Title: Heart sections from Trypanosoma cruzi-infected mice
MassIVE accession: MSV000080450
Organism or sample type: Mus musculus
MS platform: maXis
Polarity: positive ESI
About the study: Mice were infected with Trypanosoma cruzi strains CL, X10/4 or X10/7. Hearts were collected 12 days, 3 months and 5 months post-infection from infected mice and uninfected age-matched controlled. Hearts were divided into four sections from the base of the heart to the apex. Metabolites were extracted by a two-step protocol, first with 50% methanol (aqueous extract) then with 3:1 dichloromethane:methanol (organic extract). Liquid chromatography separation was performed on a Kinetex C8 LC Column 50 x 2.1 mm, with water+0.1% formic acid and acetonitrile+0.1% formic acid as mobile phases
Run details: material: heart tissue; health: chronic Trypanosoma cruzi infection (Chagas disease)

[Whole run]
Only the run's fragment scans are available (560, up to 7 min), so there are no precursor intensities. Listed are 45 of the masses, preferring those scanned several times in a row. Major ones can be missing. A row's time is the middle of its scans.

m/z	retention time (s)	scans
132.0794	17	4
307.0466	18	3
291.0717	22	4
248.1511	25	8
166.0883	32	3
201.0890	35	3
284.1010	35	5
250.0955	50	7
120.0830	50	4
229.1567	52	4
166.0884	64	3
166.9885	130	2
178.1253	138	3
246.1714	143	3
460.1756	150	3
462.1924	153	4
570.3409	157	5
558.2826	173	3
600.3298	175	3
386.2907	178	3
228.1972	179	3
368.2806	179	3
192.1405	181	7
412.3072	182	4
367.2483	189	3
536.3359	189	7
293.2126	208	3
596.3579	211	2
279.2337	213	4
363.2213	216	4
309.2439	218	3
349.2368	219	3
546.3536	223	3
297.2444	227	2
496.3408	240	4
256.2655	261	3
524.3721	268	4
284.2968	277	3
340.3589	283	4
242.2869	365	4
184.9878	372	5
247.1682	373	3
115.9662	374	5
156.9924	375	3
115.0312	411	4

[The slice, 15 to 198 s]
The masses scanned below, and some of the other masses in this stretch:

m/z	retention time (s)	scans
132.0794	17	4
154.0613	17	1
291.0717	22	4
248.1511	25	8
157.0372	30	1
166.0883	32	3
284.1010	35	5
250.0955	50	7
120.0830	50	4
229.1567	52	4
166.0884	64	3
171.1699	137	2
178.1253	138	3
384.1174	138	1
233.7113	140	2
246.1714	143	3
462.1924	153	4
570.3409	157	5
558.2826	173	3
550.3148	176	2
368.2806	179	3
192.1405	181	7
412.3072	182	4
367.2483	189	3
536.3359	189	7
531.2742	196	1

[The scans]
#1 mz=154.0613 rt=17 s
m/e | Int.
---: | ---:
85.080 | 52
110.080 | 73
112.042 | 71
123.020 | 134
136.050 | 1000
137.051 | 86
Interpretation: C6H8N3O2+; most likely C6H7N3O2 as [M+H]+. No structure assigned.
Assigned peaks: 123.020 C5H3N2O2+ (CH5N lost); 136.050 C6H6N3O+ (H2O lost)
Possible structures for C6H7N3O2 [M+H]+ (probability): 2-Amino-4-methylpyrimidine-5-carboxylic acid, Cc1nc(N)ncc1C(=O)O (11%); not listed (89%)

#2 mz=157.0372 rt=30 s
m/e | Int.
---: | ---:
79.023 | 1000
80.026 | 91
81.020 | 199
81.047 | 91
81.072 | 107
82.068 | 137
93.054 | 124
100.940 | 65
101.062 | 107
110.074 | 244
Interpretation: The ion at 79.023 would be the monomer if this is a proton-bound dimer. By mass alone: 93.054 C3H9O3+.

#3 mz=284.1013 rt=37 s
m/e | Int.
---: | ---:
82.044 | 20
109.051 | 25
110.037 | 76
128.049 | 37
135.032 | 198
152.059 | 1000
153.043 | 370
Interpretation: C10H14N5O5+; most likely C10H13N5O5 as [M+H]+. No structure assigned. Likely class: Purine nucleosides.
Possible structures for C10H13N5O5 [M+H]+ (probability): Guanosine, Nc1nc2c(ncn2C2OC(CO)C(O)C2O)c(=O)[nH]1 (43%); not listed (57%)

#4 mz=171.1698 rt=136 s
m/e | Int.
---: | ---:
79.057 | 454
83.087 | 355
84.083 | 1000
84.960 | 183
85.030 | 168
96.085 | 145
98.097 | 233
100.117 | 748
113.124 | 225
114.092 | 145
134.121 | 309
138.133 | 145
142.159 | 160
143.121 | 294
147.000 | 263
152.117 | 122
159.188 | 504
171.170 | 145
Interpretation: Unassigned.

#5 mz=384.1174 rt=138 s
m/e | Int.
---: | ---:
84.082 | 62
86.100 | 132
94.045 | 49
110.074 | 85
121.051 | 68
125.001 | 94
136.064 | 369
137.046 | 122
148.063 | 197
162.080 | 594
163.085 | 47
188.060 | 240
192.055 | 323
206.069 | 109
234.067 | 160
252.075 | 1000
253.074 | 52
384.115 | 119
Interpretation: Level 3: C14H17N5O8 | [M+H]+ | S-N6-succinyladenosine or isomer | O=C(O)CC(Nc1ncnc2c1ncn2C1OC(CO)C(O)C1O)C(=O)O.
Assigned peaks: 148.063 C6H6N5+; 384.115 precursor

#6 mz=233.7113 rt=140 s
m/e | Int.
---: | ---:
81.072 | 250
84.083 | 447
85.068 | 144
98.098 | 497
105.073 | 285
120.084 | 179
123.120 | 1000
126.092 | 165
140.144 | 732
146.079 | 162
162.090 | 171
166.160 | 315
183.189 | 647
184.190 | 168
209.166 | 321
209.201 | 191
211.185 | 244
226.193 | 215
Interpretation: Not annotated.

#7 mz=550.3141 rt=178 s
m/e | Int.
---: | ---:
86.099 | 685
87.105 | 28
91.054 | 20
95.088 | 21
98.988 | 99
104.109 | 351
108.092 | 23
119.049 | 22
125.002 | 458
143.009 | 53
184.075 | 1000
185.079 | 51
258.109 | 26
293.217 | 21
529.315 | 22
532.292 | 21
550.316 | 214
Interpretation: Ion formula C26H49NO9P+; adduct and structure open. Likely class: Glycerophospholipids.

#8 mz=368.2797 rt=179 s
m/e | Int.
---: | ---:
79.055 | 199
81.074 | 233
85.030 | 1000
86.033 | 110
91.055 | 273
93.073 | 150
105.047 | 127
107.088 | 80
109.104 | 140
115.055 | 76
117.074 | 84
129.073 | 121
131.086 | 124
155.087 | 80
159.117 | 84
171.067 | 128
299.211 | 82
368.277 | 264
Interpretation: Ion formula C21H38NO4+; adduct and structure open. Likely class: Fatty Acyls.
Assigned peaks: 79.055 C6H7+; 85.030 C4H5O2+; 91.055 C7H7+; 115.055 C9H7+; 131.086 C10H11+; 155.087 C12H11+; 159.117 C12H15+; 171.067 C8H11O4+; 368.277 precursor

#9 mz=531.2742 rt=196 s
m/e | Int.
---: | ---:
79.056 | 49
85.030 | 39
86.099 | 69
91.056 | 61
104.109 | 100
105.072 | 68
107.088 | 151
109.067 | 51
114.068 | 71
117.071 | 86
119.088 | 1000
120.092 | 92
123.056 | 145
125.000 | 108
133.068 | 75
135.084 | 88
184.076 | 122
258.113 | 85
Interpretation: By mass alone: 117.071 C9H9+, 104.109 C5H14NO+.

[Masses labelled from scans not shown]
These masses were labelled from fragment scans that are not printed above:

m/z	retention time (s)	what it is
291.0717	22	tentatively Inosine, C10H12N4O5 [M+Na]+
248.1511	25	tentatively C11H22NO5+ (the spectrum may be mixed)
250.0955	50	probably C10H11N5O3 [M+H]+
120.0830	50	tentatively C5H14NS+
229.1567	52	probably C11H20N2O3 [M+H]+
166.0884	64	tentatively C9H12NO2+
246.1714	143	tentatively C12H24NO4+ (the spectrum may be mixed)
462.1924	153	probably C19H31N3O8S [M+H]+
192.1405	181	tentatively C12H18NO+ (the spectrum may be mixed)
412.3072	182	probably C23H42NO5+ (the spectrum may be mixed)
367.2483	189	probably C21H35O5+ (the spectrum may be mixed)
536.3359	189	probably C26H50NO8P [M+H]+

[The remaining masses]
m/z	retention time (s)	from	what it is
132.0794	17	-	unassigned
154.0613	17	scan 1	probably C6H7N3O2 [M+H]+
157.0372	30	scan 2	unassigned
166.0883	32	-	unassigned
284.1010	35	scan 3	probably C10H13N5O5 [M+H]+
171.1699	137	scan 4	unassigned
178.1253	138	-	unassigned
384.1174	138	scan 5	tentatively S-N6-succinyladenosine or an isomer, C14H17N5O8 [M+H]+
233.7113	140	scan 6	unassigned
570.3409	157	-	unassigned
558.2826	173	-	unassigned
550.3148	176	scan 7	C26H49NO9P+
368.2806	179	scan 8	C21H38NO4+
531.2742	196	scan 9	unassigned